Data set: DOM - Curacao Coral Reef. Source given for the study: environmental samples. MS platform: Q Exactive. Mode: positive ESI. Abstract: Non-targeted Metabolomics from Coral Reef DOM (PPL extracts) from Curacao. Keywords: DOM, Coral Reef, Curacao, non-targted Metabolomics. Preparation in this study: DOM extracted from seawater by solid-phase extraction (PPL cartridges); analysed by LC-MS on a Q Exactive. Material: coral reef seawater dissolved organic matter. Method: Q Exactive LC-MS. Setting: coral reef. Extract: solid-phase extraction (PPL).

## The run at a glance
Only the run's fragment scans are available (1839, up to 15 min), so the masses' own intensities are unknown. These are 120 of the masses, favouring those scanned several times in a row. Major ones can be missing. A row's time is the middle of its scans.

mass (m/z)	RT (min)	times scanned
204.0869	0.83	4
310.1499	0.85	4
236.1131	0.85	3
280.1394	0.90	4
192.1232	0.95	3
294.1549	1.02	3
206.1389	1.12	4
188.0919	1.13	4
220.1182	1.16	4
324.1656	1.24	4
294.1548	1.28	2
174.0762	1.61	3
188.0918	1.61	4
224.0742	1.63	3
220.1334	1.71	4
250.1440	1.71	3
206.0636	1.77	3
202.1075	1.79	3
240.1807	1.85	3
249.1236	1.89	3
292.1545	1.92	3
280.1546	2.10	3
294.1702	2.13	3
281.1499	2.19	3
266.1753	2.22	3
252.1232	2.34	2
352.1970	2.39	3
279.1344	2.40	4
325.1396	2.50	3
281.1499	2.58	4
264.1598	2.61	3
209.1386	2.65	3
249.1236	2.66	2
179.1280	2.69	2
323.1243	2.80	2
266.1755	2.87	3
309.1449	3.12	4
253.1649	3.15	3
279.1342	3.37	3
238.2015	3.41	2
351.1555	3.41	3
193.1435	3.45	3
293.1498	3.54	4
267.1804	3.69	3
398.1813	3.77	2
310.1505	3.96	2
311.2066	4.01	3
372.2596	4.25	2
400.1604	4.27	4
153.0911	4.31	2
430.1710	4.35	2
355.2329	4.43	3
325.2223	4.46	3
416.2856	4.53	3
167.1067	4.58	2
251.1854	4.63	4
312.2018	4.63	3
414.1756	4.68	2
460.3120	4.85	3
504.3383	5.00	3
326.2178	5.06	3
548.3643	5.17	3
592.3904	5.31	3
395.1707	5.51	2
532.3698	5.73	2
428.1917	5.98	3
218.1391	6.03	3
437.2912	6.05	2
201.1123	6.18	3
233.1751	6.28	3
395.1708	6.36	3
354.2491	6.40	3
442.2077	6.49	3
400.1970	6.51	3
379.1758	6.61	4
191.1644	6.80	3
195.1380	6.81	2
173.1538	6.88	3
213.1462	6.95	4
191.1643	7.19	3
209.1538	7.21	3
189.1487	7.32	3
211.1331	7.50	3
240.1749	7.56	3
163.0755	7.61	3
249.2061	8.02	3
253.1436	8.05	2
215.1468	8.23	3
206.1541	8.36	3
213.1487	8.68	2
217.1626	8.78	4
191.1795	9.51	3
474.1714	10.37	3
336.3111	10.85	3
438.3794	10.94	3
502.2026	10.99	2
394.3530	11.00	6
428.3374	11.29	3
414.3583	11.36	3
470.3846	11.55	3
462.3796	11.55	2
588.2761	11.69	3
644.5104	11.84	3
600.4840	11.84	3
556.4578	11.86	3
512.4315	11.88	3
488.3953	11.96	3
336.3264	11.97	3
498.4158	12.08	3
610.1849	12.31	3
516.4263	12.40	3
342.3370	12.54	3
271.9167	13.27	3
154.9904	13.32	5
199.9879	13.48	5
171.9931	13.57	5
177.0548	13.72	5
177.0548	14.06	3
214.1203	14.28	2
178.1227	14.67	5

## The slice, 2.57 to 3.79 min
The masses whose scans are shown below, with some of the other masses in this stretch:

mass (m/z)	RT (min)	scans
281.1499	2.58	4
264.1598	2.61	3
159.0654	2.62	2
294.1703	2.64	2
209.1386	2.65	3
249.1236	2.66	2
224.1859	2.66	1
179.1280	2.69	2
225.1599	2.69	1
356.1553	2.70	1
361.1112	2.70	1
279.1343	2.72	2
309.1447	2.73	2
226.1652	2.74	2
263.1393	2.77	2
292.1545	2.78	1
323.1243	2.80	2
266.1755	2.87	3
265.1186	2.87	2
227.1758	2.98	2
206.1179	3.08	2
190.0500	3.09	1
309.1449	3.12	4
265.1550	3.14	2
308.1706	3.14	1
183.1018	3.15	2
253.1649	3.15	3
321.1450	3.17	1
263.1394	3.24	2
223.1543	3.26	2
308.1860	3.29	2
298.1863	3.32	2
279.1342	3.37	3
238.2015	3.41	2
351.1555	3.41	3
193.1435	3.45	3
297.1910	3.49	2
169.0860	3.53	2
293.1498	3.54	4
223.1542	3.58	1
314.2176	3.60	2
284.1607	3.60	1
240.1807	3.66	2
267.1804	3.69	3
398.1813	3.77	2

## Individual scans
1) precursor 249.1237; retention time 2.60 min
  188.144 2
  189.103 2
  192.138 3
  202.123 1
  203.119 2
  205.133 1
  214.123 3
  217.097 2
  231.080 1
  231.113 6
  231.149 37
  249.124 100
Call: Ion formula C13H17N2O3+; adduct and structure open.

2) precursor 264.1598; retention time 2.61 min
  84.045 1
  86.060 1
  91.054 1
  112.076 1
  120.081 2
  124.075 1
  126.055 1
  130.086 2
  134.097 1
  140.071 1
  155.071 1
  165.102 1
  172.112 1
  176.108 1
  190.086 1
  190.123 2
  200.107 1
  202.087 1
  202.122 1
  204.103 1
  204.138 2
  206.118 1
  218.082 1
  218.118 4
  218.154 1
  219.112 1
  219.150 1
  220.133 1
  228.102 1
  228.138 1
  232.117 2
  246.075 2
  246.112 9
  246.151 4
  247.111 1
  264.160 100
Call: Ion formula C15H22NO3+; adduct and structure open. Estimated probability 0.91.
Fragment ions: 264.160 C15H22NO3+ (precursor); 228.138 C15H18NO+ (2 H2O lost); 220.133 C13H18NO2+ (C2H4O lost); 218.154 C14H20NO+ (CH2O2 lost); 218.118 C13H16NO2+ (C2H6O lost); 206.118 C12H16NO2+ (C3H6O lost); 204.138 C13H18NO+ (C2H4O2 lost); 204.103 C12H14NO2+ (C3H8O lost); 202.122 C13H16NO+ (C2H6O2 lost); 202.087 C12H12NO2+; 200.107 C13H14NO+; 190.123 C12H16NO+ (C3H6O2 lost); 190.086 C11H12NO2+ (C4H10O lost); 176.108 C11H14NO+ (C4H8O2 lost); 172.112 C12H14N+ (C3H8O3 lost); 155.071 C8H11O3+; 140.071 C7H10NO2+; 134.097 C9H12N+; 130.086 C6H12NO2+; 126.055 C6H8NO2+; 124.075 C7H10NO+; 120.081 C8H10N+; 112.076 C6H10NO+; 91.054 C7H7+; 86.060 C4H8NO+; 84.045 C4H6NO+

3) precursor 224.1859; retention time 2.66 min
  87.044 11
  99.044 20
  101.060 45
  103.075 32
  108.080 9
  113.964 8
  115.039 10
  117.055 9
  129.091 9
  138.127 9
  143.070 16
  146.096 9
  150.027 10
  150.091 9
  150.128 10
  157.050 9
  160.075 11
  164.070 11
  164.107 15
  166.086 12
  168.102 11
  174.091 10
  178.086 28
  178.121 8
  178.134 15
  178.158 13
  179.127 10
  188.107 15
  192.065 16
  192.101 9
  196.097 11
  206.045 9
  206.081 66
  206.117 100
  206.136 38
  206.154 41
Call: Tentative composition C10H26NO4+. This spectrum alone may not be enough to confirm it.

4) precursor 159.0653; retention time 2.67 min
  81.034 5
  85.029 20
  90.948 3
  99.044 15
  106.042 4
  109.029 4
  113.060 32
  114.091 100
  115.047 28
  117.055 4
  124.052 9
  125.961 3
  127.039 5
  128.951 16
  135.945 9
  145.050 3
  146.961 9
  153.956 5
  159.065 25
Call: C7H11O4+; most likely C7H10O4 as [M+H]+. No structure assigned. Some main peaks are unassigned, so the spectrum may be mixed.

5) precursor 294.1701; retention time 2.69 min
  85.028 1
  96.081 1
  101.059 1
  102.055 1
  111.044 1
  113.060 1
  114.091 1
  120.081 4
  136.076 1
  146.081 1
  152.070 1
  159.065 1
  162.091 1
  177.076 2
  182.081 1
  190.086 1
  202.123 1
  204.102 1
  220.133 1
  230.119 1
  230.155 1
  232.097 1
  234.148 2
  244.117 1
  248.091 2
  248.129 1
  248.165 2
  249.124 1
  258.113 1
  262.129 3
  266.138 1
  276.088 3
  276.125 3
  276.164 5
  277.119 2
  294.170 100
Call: Tentative composition C16H24NO4+. Estimated probability 0.77.
Fragment ions: 294.170 C16H24NO4+ (precursor); 266.138 C14H20NO4+ (C2H4 lost); 248.165 C15H22NO2+ (CH2O2 lost); 248.129 C14H18NO3+ (C2H6O lost); 232.097 C13H14NO3+; 230.155 C15H20NO+ (CH2O2 + H2O lost); 220.133 C13H18NO2+ (C3H6O2 lost); 204.102 C12H14NO2+ (C4H10O2 lost); 202.123 C13H16NO+ (C3H8O3 lost); 190.086 C11H12NO2+; 182.081 C9H12NO3+; 162.091 C10H12NO+; 159.065 C7H11O4+; 152.070 C8H10NO2+; 146.081 C6H12NO3+; 136.076 C8H10NO+; 120.081 C8H10N+; 114.091 C6H12NO+; 113.060 C6H9O2+; 111.044 C6H7O2+; 102.055 C4H8NO2+; 101.059 C5H9O2+; 96.081 C6H10N+; 85.028 C4H5O2+

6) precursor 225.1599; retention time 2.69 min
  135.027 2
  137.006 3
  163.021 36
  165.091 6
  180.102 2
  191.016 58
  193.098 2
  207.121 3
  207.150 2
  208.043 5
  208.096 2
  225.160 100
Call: Tentative composition C12H21N2O2+. This spectrum alone may not be enough to confirm it.

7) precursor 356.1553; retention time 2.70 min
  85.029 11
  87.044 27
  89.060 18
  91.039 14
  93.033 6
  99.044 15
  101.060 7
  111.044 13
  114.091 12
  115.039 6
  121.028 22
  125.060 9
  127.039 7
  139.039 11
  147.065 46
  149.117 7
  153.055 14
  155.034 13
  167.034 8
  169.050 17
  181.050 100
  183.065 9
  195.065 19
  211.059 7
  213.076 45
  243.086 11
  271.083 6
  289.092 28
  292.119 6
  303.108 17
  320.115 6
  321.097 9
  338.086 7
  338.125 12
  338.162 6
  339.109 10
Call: C13H26NO10+; most likely C13H22O10 as [M+NH4]+. No structure assigned. Estimated probability 0.86.
Fragment ions: 303.108 C13H19O8+ (2 H2O + NH3 lost); 289.092 C12H17O8+; 243.086 C11H15O6+; 213.076 C10H13O5+; 211.059 C10H11O5+; 195.065 C10H11O4+; 183.065 C9H11O4+; 181.050 C9H9O4+; 169.050 C8H9O4+; 167.034 C8H7O4+; 155.034 C7H7O4+; 153.055 C8H9O3+; 149.117 C7H17O3+; 147.065 C6H11O4+; 139.039 C7H7O3+; 127.039 C6H7O3+; 125.060 C7H9O2+; 121.028 C7H5O2+; 115.039 C5H7O3+; 111.044 C6H7O2+; 101.060 C5H9O2+; 99.044 C5H7O2+; 93.033 C6H5O+; 91.039 C3H7O3+; 89.060 C4H9O2+; 87.044 C4H7O2+; 85.029 C4H5O2+

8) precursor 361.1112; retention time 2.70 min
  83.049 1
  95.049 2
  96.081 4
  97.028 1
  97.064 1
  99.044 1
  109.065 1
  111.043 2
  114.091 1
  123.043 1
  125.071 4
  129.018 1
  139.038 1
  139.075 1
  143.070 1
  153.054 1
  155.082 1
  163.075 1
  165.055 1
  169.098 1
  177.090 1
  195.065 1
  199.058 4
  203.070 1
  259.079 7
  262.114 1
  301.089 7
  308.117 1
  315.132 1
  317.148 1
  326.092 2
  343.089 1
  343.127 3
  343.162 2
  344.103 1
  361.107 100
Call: Comes out with scan 7, and together they fit one molecule, C13H22O10, as [M+NH4]+ there and [M+Na]+ here. Without that clue: Neutral losses: C2H4O2 to 301.089, C6H10O5 to 199.058. Small ions: 143.070 C7H11O3+, 139.075 C8H11O2+, 129.018 C5H5O4+, 125.071 C6H9N2O+, 109.065 C7H9O+, 99.044 C5H7O2+, 97.064 C6H9O+, 97.028 C5H5O2+, 96.081 C6H10N+, 95.049 C6H7O+, 83.049 C5H7O+.

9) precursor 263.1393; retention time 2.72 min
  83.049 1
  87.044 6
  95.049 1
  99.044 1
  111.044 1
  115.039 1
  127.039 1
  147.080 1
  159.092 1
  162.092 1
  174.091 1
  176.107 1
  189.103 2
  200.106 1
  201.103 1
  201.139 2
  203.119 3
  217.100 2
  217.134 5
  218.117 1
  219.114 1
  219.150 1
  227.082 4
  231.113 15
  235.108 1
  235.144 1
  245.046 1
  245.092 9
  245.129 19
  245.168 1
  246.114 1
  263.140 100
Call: Tentative composition C14H19N2O3+. Estimated probability 0.75.
Fragment ions: 263.140 C14H19N2O3+ (precursor); 245.129 C14H17N2O2+ (H2O lost); 235.144 C13H19N2O2+ (CO lost); 231.113 C13H15N2O2+ (CH4O lost); 219.150 C13H19N2O+ (CO2 lost); 217.134 C13H17N2O+ (CH2O2 lost); 201.139 C13H17N2+ (CH2O3 lost); 189.103 C11H13N2O+ (C3H6O2 lost); 159.092 C10H11N2+; 127.039 C6H7O3+; 115.039 C5H7O3+; 99.044 C5H7O2+; 87.044 C4H7O2+

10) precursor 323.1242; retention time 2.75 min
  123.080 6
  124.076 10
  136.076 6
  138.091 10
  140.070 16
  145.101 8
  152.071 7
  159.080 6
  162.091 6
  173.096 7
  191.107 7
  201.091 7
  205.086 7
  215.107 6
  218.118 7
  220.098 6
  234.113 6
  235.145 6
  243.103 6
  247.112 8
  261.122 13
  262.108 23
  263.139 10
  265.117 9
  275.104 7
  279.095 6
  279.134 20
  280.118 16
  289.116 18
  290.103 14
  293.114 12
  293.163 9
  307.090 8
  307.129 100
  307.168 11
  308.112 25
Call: Tentative composition C15H19N2O6+. A better scan would help confirm this.

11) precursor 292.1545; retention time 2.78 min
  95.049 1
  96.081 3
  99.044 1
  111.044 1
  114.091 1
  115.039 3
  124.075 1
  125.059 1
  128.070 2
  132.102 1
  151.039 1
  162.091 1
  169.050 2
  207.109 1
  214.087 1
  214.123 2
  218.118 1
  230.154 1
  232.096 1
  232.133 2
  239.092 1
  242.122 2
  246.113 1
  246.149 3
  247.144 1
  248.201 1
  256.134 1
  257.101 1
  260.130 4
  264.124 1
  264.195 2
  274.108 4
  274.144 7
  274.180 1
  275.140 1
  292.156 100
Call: C16H22NO4+; most likely C16H21NO4 as [M+H]+. No structure assigned. Estimated probability 0.73.
Fragment ions: 292.156 C16H22NO4+ (precursor); 274.144 C16H20NO3+ (H2O lost); 264.124 C14H18NO4+ (C2H4 lost); 256.134 C16H18NO2+ (2 H2O lost); 246.149 C15H20NO2+ (CH2O2 lost); 246.113 C14H16NO3+ (C2H6O lost); 232.133 C14H18NO2+ (C2H4O2 lost); 232.096 C13H14NO3+ (C3H8O lost); 230.154 C15H20NO+ (CH2O3 lost); 218.118 C13H16NO2+ (C3H6O2 lost); 214.123 C14H16NO+ (C2H6O3 lost); 214.087 C13H12NO2+; 169.050 C8H9O4+; 162.091 C10H12NO+; 151.039 C8H7O3+; 132.102 C6H14NO2+; 128.070 C6H10NO2+; 125.059 C7H9O2+; 124.075 C7H10NO+; 115.039 C5H7O3+; 114.091 C6H12NO+; 111.044 C6H7O2+; 99.044 C5H7O2+; 96.081 C6H10N+; 95.049 C6H7O+

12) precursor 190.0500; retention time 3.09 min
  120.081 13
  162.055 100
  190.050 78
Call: C10H8NO3+; most likely C10H7NO3 as [M+H]+. No structure assigned. Estimated probability 0.87.
Fragment ions: 190.050 C10H8NO3+ (precursor); 162.055 C9H8NO2+ (CO lost)
Ranked candidates for C10H7NO3 [M+H]+: Kynurenic acid, O=C(O)c1cc(=O)c2ccccc2[nH]1 0.32; (8-hydroxyquinolin-2-yl) formate, O=COc1ccc2cccc(O)c2n1 0.10; 8-amino-4-hydroxynaphthalene-1,2-dione, Nc1cccc2c1C(=O)C(=O)C=C2O 0.03; not listed 0.55

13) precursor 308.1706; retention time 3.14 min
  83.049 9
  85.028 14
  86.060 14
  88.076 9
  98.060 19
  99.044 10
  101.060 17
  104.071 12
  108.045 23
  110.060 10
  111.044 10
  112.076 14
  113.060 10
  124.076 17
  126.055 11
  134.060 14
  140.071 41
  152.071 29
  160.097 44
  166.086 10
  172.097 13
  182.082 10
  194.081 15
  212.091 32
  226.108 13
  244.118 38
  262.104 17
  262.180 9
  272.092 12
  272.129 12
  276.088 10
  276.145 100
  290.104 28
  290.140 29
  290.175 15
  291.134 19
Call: Neutral losses: CH4O to 276.145. Candidate ion formulas, none certain: C13H26NO7+, score 0.77. Assuming C13H26NO7+: fragment formulas: 276.145 C12H22NO6+, 244.118 C11H18NO5+, 226.108 C11H16NO4+, 212.091 C10H14NO4+, 194.081 C10H12NO3+, 172.097 C8H14NO3+, 166.086 C9H12NO2+, 160.097 C7H14NO3+, 152.071 C8H10NO2+, 113.060 C6H9O2+, 111.044 C6H7O2+, 101.060 C5H9O2+, 99.044 C5H7O2+, 85.028 C4H5O2+, 83.049 C5H7O+.

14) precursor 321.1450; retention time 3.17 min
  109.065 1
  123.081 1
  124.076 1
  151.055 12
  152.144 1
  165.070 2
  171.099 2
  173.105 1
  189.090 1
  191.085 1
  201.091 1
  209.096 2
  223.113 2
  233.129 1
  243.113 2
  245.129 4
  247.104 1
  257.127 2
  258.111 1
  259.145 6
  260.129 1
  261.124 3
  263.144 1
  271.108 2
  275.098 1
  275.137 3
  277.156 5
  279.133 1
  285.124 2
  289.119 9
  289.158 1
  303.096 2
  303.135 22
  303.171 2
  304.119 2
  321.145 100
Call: Ion formula C16H21N2O5+; adduct and structure open. A better scan would help confirm this. Estimated probability 0.98.
Fragment ions: 321.145 C16H21N2O5+ (precursor); 304.119 C16H18NO5+ (NH3 lost); 303.135 C16H19N2O4+ (H2O lost); 289.119 C15H17N2O4+ (CH4O lost); 285.124 C16H17N2O3+ (2 H2O lost); 279.133 C14H19N2O4+ (C2H2O lost); 277.156 C15H21N2O3+ (CO2 lost); 271.108 C15H15N2O3+; 261.124 C14H17N2O3+ (C2H4O2 lost); 259.145 C15H19N2O2+ (CH2O3 lost); 245.129 C14H17N2O2+ (C2H4O3 lost); 243.113 C14H15N2O2+ (C2H6O3 lost); 233.129 C13H17N2O2+ (C3H4O3 lost); 209.096 C15H13O+; 201.091 C13H13O2+; 191.085 C15H11+; 189.090 C12H13O2+; 165.070 C13H9+; 152.144 C10H18N+; 151.055 C12H7+; 124.076 C7H10NO+; 123.081 C8H11O+; 109.065 C7H9O+

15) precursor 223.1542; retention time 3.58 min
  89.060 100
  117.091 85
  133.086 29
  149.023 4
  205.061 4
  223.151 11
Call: [M+H]+ of C10H22O5; best candidate, uncertain: 3,6,9,12-Tetraoxatetradecan-1-ol, CCOCCOCCOCCOCCO. Estimated probability 0.57. Likely class: Organooxygen compounds.
Fragment ions: 223.151 C10H23O5+ (precursor); 133.086 C6H13O3+ (C4H10O2 lost); 117.091 C6H13O2+; 89.060 C4H9O2+
Ranked candidates for C10H22O5 [M+H]+: 3,6,9,12-Tetraoxatetradecan-1-ol, CCOCCOCCOCCOCCO 0.57; not listed 0.43

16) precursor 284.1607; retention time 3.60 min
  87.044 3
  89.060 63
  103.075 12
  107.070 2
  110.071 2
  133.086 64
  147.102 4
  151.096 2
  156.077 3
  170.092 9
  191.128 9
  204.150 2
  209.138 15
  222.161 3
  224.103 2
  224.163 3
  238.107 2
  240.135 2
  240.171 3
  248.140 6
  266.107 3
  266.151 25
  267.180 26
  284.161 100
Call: Tentative composition C13H22N3O4+. Estimated probability 0.75.
Fragment ions: 284.161 C13H22N3O4+ (precursor); 266.151 C13H20N3O3+ (H2O lost); 240.171 C12H22N3O2+ (CO2 lost); 222.161 C12H20N3O+ (CH2O3 lost); 191.128 C9H19O4+ (C4H3N3 lost); 170.092 C7H12N3O2+; 156.077 C6H10N3O2+; 147.102 C7H15O3+; 133.086 C6H13O3+; 103.075 C5H11O2+; 89.060 C4H9O2+; 87.044 C4H7O2+

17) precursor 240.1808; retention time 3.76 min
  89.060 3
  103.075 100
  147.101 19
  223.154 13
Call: Appears at about the same time as scan 15, and together they fit one molecule, C10H22O5, as [M+H]+ there and [M+NH4]+ here. Going by this scan only: [M+NH4]+ of C10H22O5: Tetraglyme, COCCOCCOCCOCCOC. Estimated probability 0.97. Likely class: Organooxygen compounds.
Fragment ions: 223.154 C10H23O5+ (NH3 lost); 147.101 C7H15O3+ from *CCOCCOCCOC; 103.075 C5H11O2+ from *CCOCCOC
Ranked candidates for C10H22O5 [M+NH4]+: Tetraglyme, COCCOCCOCCOCCOC 0.97; not listed 0.03

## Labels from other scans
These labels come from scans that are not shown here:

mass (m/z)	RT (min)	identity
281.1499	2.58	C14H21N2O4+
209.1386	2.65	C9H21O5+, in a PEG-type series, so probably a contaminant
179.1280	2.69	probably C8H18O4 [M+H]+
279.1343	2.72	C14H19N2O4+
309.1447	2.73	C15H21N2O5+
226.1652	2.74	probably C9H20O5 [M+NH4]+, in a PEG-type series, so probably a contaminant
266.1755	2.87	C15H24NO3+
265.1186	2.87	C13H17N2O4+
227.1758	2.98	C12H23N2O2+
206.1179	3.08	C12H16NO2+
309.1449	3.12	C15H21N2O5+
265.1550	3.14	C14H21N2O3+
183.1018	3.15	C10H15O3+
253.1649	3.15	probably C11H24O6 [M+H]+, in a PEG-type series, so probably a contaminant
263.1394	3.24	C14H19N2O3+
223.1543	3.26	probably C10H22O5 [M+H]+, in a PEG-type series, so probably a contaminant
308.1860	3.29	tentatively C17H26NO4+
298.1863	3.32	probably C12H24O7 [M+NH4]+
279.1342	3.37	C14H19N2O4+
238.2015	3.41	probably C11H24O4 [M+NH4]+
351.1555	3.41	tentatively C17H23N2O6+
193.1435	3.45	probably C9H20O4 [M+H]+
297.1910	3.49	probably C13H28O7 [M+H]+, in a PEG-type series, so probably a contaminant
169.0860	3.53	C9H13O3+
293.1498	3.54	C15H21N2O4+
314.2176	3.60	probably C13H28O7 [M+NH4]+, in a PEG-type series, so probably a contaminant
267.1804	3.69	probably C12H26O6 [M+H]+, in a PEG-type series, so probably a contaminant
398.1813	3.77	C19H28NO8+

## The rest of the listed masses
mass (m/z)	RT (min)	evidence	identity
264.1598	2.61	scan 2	C15H22NO3+
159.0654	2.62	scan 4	probably C7H10O4 [M+H]+ (the spectrum may be mixed)
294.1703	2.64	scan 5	tentatively C16H24NO4+
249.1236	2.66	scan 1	probably C13H17N2O3+
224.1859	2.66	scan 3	tentatively C10H26NO4+
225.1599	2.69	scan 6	tentatively C12H21N2O2+
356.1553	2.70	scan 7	probably C13H22O10 [M+NH4]+
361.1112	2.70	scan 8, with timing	probably [M+Na]+ of the molecule that gives 356.1553 (C13H22O10)
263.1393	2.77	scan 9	tentatively C14H19N2O3+
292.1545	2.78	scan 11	probably C16H21NO4 [M+H]+
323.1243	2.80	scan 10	tentatively C15H19N2O6+
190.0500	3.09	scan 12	probably C10H7NO3 [M+H]+
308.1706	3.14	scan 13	unknown
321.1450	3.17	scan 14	probably C16H21N2O5+
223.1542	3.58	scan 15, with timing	tentatively 3,6,9,12-Tetraoxatetradecan-1-ol, C10H22O5 [M+H]+, usually a lab contaminant, though it may just be [M+H]+ of the molecule that gives 240.1807 (Tetraglyme), usually a lab contaminant
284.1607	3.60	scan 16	tentatively C13H22N3O4+
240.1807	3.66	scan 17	Tetraglyme, C10H22O5 [M+NH4]+, usually a lab contaminant

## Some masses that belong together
- At 2.70 min, 2 masses probably come from one molecule, C13H22O10: 356.1553 [M+NH4]+ and 361.1112 [M+Na]+.